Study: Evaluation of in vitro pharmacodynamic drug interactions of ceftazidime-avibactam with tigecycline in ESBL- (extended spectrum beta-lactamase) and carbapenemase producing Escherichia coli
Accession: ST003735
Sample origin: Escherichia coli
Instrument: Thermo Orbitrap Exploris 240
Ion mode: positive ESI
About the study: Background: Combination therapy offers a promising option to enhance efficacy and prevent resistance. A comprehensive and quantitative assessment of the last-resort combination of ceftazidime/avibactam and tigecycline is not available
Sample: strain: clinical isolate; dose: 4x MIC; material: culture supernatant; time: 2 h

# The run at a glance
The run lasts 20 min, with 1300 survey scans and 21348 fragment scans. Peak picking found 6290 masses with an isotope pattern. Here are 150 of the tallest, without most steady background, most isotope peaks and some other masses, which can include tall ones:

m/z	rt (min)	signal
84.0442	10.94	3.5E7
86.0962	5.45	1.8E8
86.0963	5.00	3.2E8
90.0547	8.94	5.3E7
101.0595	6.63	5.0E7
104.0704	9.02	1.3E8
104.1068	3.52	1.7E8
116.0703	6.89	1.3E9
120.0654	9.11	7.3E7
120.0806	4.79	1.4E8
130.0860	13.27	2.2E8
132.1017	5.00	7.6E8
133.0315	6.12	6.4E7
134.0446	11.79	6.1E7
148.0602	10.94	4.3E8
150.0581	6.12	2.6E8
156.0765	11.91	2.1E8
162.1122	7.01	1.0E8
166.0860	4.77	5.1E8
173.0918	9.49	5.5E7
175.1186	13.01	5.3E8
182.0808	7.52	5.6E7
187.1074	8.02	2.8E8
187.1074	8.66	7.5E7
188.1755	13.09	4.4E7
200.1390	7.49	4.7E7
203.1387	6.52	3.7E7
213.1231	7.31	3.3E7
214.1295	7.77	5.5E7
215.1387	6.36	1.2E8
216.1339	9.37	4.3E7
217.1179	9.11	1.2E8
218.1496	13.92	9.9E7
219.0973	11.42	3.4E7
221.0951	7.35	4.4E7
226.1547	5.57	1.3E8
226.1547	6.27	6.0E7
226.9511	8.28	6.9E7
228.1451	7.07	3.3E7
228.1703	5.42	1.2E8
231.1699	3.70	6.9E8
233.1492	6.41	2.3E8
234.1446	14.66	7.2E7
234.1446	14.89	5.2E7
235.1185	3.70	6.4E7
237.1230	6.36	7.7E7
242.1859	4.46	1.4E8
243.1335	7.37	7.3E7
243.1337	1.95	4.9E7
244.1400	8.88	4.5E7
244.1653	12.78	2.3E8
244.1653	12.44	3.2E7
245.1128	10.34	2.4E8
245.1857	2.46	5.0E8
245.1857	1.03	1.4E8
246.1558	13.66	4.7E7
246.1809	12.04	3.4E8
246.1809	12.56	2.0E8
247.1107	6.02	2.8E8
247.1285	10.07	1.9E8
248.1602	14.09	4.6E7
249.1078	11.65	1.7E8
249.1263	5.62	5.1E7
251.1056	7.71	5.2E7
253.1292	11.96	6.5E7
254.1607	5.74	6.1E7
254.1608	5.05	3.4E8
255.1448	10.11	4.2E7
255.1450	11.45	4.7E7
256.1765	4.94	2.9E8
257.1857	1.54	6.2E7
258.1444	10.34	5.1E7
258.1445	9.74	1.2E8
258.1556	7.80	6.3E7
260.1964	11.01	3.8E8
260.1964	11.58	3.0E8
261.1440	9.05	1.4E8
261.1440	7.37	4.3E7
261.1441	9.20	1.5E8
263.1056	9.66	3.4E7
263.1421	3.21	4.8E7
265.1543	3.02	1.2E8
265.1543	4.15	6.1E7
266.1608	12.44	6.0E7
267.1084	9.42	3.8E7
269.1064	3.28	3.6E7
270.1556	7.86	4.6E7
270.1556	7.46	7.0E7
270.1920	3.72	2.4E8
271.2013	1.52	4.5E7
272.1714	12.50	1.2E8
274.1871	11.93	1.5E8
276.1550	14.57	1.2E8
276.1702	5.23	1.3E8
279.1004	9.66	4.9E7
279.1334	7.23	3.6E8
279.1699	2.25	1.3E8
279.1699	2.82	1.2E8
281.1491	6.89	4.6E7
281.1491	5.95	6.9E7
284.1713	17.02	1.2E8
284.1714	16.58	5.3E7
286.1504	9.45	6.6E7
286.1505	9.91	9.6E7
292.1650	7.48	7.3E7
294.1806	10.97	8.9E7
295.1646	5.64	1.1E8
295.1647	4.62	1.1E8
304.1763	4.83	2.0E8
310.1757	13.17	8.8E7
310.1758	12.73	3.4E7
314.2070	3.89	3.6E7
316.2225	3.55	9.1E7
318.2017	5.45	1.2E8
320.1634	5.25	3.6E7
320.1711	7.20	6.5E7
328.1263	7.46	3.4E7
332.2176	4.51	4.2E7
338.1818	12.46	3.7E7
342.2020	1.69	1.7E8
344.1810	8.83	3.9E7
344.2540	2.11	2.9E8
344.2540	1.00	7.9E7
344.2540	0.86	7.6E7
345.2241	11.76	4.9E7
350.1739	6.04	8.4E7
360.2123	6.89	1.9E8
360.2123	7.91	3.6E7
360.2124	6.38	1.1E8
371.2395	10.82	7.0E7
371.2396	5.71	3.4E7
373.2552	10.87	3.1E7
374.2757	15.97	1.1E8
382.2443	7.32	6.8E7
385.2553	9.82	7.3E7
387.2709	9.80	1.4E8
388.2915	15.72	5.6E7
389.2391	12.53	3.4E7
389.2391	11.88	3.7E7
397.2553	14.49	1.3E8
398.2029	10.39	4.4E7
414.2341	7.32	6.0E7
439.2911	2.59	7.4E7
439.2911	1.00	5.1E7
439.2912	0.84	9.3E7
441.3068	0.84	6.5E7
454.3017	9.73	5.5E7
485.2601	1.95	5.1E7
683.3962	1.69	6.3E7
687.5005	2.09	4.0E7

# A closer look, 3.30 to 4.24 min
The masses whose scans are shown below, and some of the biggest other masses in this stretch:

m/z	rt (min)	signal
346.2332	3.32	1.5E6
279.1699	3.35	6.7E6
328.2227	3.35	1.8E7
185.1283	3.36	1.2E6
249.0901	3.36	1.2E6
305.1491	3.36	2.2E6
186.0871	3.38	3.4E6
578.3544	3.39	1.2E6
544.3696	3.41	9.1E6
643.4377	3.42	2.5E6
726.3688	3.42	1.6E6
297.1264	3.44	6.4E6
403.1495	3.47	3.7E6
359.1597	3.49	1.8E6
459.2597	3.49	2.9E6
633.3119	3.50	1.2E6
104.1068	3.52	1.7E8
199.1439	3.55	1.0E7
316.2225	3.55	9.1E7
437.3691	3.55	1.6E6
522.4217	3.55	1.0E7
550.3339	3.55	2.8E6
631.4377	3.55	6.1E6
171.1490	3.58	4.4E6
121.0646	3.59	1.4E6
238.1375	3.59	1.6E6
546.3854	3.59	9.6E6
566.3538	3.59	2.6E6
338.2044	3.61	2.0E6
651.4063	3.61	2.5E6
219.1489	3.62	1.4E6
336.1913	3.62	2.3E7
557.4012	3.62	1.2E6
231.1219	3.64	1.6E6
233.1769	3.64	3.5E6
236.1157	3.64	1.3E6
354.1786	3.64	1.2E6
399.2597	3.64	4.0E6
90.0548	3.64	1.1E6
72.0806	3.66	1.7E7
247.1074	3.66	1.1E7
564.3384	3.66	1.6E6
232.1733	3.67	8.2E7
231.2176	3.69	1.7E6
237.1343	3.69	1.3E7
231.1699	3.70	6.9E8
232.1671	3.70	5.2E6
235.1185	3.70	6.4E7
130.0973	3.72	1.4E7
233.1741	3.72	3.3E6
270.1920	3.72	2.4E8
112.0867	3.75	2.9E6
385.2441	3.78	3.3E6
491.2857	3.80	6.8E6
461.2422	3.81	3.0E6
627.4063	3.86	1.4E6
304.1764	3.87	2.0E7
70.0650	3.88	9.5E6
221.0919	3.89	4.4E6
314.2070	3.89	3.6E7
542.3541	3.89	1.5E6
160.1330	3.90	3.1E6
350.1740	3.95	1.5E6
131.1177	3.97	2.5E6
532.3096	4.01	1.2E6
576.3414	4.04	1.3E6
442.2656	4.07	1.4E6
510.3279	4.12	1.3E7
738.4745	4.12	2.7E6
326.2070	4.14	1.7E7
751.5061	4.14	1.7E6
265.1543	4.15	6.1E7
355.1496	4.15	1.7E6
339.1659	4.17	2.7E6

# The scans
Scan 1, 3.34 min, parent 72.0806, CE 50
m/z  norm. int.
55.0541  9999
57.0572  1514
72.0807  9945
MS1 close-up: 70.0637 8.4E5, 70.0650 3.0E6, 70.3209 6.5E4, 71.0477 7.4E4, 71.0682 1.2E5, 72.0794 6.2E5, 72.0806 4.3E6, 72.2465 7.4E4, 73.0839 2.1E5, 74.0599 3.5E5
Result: Ion formula C4H10N+; adduct and structure open.

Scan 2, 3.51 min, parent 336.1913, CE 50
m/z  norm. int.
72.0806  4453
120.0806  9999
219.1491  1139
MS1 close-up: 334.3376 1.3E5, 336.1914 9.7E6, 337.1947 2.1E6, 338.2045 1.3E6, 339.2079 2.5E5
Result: C17H26N3O4+; most likely C17H25N3O4 as [M+H]+. No structure assigned.

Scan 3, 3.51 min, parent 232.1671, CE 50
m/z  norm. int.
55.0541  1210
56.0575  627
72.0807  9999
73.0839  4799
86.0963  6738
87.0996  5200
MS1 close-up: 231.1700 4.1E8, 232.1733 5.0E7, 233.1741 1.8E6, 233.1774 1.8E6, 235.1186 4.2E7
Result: Small ions: 86.0963 C5H12N+, 72.0807 C4H10N+, 55.0541 C4H7+. The spectrum may be mixed.

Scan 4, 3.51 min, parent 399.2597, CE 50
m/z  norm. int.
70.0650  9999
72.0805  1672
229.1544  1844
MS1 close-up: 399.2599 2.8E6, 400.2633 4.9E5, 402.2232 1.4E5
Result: Tentatively CCC(C)C(NC(=O)C1CCCN1C(=O)C(NC(=O)C(C)N)C(C)C)C(=O)O or a related isomer (C19H34N4O5, [M+H]+).
Structure candidates for C19H34N4O5 [M+H]+, most likely first: CCC(C)C(NC(=O)C1CCCN1C(=O)C(NC(=O)C(C)N)C(C)C)C(=O)O: 0.30 | CC(C)CC(NC(=O)C1CCCN1C(=O)C(NC(=O)C(C)N)C(C)C)C(=O)O (in silico): 0.03 | not listed: 0.67

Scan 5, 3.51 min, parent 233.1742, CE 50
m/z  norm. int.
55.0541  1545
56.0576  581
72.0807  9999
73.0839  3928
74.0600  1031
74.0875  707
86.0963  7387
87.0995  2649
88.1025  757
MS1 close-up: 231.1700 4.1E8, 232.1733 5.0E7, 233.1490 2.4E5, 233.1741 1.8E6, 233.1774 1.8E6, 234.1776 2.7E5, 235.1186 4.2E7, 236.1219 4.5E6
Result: Small ions: 86.0963 C5H12N+, 72.0807 C4H10N+, 55.0541 C4H7+. The spectrum may be mixed.

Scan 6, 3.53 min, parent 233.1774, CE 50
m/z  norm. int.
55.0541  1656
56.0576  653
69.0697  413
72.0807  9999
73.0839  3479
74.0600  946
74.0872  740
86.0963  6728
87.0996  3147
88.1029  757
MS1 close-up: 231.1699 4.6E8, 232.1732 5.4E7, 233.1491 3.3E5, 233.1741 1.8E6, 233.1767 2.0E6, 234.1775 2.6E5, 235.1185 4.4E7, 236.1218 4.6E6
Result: Small ions: 86.0963 C5H12N+, 72.0807 C4H10N+, 55.0541 C4H7+. The spectrum may be mixed.

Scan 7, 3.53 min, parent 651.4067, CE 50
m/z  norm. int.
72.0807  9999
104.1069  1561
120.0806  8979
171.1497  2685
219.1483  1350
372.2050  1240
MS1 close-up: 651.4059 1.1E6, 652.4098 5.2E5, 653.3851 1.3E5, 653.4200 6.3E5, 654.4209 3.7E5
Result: C32H55N6O8+; most likely C16H27N3O4 as [2M+H]+. No structure assigned. This ion alone may not settle the call.

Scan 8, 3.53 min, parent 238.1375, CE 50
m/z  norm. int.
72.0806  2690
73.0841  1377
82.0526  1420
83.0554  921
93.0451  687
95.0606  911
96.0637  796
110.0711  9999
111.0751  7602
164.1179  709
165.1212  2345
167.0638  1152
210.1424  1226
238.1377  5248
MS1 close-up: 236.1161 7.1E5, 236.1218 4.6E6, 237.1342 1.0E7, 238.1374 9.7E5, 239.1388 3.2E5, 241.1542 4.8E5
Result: Precursor loses CO to 210.1424. Small ions: 164.1179 C9H14N3+, 110.0711 C5H8N3+, 95.0606 C5H7N2+, 93.0451 C5H5N2+, 72.0806 C4H10N+.

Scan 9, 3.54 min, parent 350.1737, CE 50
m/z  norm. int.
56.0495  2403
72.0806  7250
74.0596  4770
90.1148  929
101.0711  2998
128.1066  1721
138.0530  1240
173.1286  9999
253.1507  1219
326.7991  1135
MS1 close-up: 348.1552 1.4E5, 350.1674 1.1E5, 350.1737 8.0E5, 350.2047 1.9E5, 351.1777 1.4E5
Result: Tentatively Thr-Val-Met, CSCCC(NC(=O)C(NC(=O)C(N)C(C)O)C(C)C)C(=O)O or a related isomer (C14H27N3O5S, [M+H]+). Likely class: Carboxylic acids and derivatives.

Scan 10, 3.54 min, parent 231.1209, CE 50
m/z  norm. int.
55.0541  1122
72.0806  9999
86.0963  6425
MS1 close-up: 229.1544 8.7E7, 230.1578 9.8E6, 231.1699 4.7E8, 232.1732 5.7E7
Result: Small ions: 86.0963 C5H12N+, 72.0806 C4H10N+, 55.0541 C4H7+. The spectrum may be mixed.

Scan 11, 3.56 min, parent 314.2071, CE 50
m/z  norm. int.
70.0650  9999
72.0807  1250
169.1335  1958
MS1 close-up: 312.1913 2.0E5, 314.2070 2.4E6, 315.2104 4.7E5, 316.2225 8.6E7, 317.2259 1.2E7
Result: Tentatively Pro-Val-Val, CC(C)C(NC(=O)C(NC(=O)C1CCCN1)C(C)C)C(=O)O or a related isomer (C15H27N3O4, [M+H]+).

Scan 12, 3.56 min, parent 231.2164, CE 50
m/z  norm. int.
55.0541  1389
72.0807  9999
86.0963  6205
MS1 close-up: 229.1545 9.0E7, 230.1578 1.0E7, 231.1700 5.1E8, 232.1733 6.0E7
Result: Small ions: 86.0963 C5H12N+, 72.0807 C4H10N+. The spectrum may be mixed.

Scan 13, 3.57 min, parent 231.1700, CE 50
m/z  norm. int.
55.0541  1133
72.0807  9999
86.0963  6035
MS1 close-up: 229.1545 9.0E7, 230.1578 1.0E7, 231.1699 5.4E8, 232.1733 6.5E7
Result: Peaks explained: 86.0963 C5H12N+, 72.0807 C4H10N+. Tentatively ValylIsoleucine, CCC(C)C(NC(=O)C(N)C(C)C)C(=O)O or a related isomer (C11H22N2O3, [M+H]+). Likely class: Carboxylic acids and derivatives.

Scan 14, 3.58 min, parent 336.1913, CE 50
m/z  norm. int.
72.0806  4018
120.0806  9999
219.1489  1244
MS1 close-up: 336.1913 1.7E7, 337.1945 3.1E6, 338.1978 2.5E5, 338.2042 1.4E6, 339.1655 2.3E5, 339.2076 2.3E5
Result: C17H26N3O4+; most likely C17H25N3O4 as [M+H]+. No structure assigned.

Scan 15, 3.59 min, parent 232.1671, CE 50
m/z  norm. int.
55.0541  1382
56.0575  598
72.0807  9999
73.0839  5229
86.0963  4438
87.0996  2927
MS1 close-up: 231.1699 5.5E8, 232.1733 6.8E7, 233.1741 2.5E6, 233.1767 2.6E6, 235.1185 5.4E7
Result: Small ions: 86.0963 C5H12N+, 72.0807 C4H10N+, 55.0541 C4H7+. The spectrum may be mixed.

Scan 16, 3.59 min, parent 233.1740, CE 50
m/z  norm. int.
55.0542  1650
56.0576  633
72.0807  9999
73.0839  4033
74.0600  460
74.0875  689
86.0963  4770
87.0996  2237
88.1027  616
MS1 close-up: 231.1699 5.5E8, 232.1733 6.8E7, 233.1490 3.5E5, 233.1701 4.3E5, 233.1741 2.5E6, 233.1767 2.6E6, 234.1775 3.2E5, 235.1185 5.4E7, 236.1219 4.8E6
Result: Small ions: 86.0963 C5H12N+, 72.0807 C4H10N+, 55.0542 C4H7+. The spectrum may be mixed.

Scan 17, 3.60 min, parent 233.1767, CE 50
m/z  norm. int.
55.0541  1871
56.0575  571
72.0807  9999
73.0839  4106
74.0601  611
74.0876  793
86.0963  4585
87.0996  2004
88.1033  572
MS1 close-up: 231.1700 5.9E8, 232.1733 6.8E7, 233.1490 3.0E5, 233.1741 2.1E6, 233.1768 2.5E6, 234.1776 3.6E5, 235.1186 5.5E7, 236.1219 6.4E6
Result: Tentatively ValylIsoleucine, CCC(C)C(NC(=O)C(N)C(C)C)C(=O)O or a related isomer (C11H22N2O3, [M+H]+). Likely class: Carboxylic acids and derivatives. What was isolated is the M+2 isotope of that ion.

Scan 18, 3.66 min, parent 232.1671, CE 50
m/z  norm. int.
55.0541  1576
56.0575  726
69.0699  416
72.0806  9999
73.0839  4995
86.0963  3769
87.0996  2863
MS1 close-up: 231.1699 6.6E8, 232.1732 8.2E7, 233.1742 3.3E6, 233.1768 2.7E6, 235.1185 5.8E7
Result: Small ions: 86.0963 C5H12N+, 72.0806 C4H10N+, 55.0541 C4H7+. The spectrum may be mixed.

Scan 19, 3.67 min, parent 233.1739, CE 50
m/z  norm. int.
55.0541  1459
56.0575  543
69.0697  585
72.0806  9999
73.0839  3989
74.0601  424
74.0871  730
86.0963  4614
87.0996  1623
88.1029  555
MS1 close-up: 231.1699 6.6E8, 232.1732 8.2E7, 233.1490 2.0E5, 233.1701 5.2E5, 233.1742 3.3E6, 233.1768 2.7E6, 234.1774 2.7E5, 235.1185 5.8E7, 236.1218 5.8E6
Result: Small ions: 86.0963 C5H12N+, 72.0806 C4H10N+, 69.0697 C5H9+, 55.0541 C4H7+. The spectrum may be mixed.

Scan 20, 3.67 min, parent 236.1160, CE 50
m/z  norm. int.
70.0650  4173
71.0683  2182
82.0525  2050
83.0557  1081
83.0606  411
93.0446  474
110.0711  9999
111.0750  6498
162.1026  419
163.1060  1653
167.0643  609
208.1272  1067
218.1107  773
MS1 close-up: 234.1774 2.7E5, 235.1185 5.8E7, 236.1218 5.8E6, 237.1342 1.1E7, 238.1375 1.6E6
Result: Small ions: 110.0711 C5H8N3+, 70.0650 C4H8N+. The spectrum may be mixed.

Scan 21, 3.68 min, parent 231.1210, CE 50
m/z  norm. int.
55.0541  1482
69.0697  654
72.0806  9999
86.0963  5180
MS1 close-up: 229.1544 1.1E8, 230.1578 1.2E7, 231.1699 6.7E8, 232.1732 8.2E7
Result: Small ions: 86.0963 C5H12N+, 72.0806 C4H10N+, 69.0697 C5H9+, 55.0541 C4H7+. The spectrum may be mixed.

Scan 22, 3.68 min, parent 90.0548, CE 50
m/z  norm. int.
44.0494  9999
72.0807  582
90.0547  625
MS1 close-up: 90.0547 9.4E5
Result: Ion formula C3H8NO2+; adduct and structure open. Likely class: Carboxylic acids and derivatives. May be an in-source fragment.

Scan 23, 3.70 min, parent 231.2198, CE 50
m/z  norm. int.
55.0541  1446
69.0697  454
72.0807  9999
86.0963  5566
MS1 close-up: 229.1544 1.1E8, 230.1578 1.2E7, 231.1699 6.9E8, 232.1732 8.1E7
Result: Small ions: 86.0963 C5H12N+, 72.0807 C4H10N+. The spectrum may be mixed.

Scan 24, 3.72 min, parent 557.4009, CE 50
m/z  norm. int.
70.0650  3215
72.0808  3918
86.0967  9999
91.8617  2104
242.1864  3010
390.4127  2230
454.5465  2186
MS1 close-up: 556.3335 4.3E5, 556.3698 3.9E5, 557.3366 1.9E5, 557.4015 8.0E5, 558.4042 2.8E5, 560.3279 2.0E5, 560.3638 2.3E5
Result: Small ions: 86.0967 C5H12N+, 72.0808 C4H10N+, 70.0650 C4H8N+.

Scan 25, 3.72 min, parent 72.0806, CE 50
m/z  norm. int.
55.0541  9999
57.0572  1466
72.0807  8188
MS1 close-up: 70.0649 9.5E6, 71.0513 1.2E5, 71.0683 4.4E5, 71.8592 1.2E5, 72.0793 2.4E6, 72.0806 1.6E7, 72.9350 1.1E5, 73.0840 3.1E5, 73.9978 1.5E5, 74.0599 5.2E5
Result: Elutes with scan 13, whose fragments include this mass, so it may be a piece formed before the scan. Going by this scan only: Ion formula C4H10N+; adduct and structure open.

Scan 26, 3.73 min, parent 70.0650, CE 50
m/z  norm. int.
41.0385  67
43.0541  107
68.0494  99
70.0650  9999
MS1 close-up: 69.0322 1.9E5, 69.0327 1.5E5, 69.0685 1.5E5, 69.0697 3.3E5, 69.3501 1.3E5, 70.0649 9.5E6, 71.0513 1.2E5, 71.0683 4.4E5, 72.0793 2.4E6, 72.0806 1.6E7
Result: Ion formula C4H8N+; adduct and structure open. May be an in-source fragment.

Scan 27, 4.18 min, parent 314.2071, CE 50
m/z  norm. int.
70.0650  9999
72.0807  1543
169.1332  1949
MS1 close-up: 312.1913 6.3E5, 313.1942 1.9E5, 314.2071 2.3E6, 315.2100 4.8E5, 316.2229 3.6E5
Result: Tentatively Pro-Val-Val, CC(C)C(NC(=O)C(NC(=O)C1CCCN1)C(C)C)C(=O)O or a related isomer (C15H27N3O4, [M+H]+).

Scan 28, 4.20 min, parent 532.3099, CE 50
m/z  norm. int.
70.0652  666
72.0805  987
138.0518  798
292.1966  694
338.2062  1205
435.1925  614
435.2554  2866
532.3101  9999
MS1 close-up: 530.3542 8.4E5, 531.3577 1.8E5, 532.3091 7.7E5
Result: Assigned ions: 72.0805 C4H10N+, 70.0652 C4H8N+. Ion formula C25H43N5NaO6+; adduct and structure open.

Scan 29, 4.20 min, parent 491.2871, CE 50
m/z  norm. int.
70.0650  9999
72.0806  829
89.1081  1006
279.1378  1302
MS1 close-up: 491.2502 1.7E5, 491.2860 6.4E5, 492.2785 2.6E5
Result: C25H39N4O6+; most likely C25H38N4O6 as [M+H]+. No structure assigned. A better scan would help confirm this.
Structure candidates for C25H38N4O6 [M+H]+, most likely first: CC(C)CC(NC(=O)C(N)C(C)C)C(=O)N1CCCC1C(=O)NC(Cc1ccc(O)cc1)C(=O)O (in silico): 0.07 | CCC(C)C(NC(=O)C(N)C(C)C)C(=O)N1CCCC1C(=O)NC(Cc1ccc(O)cc1)C(=O)O (in silico): 0.04 | not listed: 0.89

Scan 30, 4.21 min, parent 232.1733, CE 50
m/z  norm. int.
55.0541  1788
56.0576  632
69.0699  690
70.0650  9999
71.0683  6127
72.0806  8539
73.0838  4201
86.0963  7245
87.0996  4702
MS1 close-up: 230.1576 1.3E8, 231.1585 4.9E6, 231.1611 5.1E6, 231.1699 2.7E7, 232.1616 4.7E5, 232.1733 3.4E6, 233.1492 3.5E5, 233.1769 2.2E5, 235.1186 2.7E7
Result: Tentatively ValylIsoleucine, CCC(C)C(NC(=O)C(N)C(C)C)C(=O)O or a related isomer (C11H22N2O3, [M+H]+). Likely class: Carboxylic acids and derivatives. What was isolated is the M+1 isotope of that ion.

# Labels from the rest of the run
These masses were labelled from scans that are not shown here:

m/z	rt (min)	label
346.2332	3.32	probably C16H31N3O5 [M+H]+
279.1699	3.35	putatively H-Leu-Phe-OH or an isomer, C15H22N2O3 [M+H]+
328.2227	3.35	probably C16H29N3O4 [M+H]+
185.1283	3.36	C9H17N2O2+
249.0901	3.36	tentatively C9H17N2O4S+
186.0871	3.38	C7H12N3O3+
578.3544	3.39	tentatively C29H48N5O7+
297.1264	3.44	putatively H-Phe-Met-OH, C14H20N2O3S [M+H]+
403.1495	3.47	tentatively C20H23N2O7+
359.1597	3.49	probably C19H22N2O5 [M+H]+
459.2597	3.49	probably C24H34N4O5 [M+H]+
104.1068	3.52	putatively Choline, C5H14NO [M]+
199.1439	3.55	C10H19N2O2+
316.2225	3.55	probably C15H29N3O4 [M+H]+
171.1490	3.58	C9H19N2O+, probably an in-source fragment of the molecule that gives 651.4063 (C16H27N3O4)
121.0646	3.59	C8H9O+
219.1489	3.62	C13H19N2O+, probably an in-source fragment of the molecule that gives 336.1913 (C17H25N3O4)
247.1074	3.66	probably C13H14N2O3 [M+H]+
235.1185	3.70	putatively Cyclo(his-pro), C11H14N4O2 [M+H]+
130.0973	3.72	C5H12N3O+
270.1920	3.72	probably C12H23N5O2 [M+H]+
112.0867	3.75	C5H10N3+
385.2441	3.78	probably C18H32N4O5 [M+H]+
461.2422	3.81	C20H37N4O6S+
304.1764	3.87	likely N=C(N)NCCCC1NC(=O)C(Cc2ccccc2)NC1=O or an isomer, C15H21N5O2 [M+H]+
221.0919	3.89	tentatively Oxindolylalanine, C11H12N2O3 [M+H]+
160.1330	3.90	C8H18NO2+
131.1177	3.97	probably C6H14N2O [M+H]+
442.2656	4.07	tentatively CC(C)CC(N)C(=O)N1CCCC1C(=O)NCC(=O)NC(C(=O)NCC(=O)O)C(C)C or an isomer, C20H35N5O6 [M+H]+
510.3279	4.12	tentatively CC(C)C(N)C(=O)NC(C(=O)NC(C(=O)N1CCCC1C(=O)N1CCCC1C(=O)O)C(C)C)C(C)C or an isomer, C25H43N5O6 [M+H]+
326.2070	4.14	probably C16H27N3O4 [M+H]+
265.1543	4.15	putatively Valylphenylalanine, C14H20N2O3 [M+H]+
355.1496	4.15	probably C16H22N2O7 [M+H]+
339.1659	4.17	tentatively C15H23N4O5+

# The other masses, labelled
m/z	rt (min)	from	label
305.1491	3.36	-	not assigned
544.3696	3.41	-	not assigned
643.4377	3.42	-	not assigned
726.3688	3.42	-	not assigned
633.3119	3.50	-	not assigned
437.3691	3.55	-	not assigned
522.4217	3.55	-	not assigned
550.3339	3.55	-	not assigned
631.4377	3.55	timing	probably [2M+H]+ of the molecule that gives 316.2225 (C15H29N3O4)
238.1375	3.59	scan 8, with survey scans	probably an isotope peak of 237.1343
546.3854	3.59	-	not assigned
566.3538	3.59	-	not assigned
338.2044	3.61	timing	probably [M+Na]+ of the molecule that gives 316.2225 (C15H29N3O4)
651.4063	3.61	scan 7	probably C16H27N3O4 [2M+H]+
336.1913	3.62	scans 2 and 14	probably C17H25N3O4 [M+H]+
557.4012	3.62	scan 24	not assigned
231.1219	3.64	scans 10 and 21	not assigned
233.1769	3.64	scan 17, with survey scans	probably an isotope peak of 231.1699
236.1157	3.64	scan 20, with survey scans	probably an isotope peak of 235.1185
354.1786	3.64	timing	probably [M+K]+ of the molecule that gives 316.2225 (C15H29N3O4)
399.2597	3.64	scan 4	tentatively CCC(C)C(NC(=O)C1CCCN1C(=O)C(NC(=O)C(C)N)C(C)C)C(=O)O or an isomer, C19H34N4O5 [M+H]+
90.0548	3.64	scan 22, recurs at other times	C3H8NO2+ (perhaps background, or a peak's tail)
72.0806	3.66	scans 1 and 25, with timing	C4H10N+, probably an in-source fragment of the molecule that gives 231.1699 (tentatively ValylIsoleucine or an isomer)
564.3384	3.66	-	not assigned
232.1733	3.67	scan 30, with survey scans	probably an isotope peak of 231.1699
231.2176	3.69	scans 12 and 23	not assigned
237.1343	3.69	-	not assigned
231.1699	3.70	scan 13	tentatively ValylIsoleucine or an isomer, C11H22N2O3 [M+H]+
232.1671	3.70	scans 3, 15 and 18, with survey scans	probably an isotope peak of 231.1699
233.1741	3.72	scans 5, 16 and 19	not assigned
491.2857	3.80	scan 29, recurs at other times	probably C25H38N4O6 [M+H]+ (perhaps background, or a peak's tail)
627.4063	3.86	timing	probably [2M+H]+ of the molecule that gives 314.2070 (tentatively Pro-Val-Val or an isomer)
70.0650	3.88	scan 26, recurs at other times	C4H8N+ (perhaps background, or a peak's tail)
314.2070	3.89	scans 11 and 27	tentatively Pro-Val-Val or an isomer, C15H27N3O4 [M+H]+
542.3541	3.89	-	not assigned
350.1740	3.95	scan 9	tentatively Thr-Val-Met or an isomer, C14H27N3O5S [M+H]+
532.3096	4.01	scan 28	probably C25H43N5NaO6+
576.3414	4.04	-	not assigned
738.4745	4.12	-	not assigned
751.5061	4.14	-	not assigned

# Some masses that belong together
- At 3.55 min, 4 masses probably come from one molecule, C15H29N3O4: 316.2225 [M+H]+, 338.2044 [M+Na]+, 354.1786 [M+K]+ and 631.4377 [2M+H]+.
- At 3.61 min, 2 masses probably come from one molecule, C16H27N3O4: 651.4063 [2M+H]+ and 171.1490 fragment.
- At 3.62 min, 2 masses probably come from one molecule, C17H25N3O4: 336.1913 [M+H]+ and 219.1489 fragment.
- At 3.70 min, 2 masses probably come from one molecule, tentatively ValylIsoleucine or an isomer (C11H22N2O3): 231.1699 [M+H]+ and 72.0806 fragment.
- At 3.89 min, 2 masses probably come from one molecule, tentatively Pro-Val-Val or an isomer (C15H27N3O4): 314.2070 [M+H]+ and 627.4063 [2M+H]+.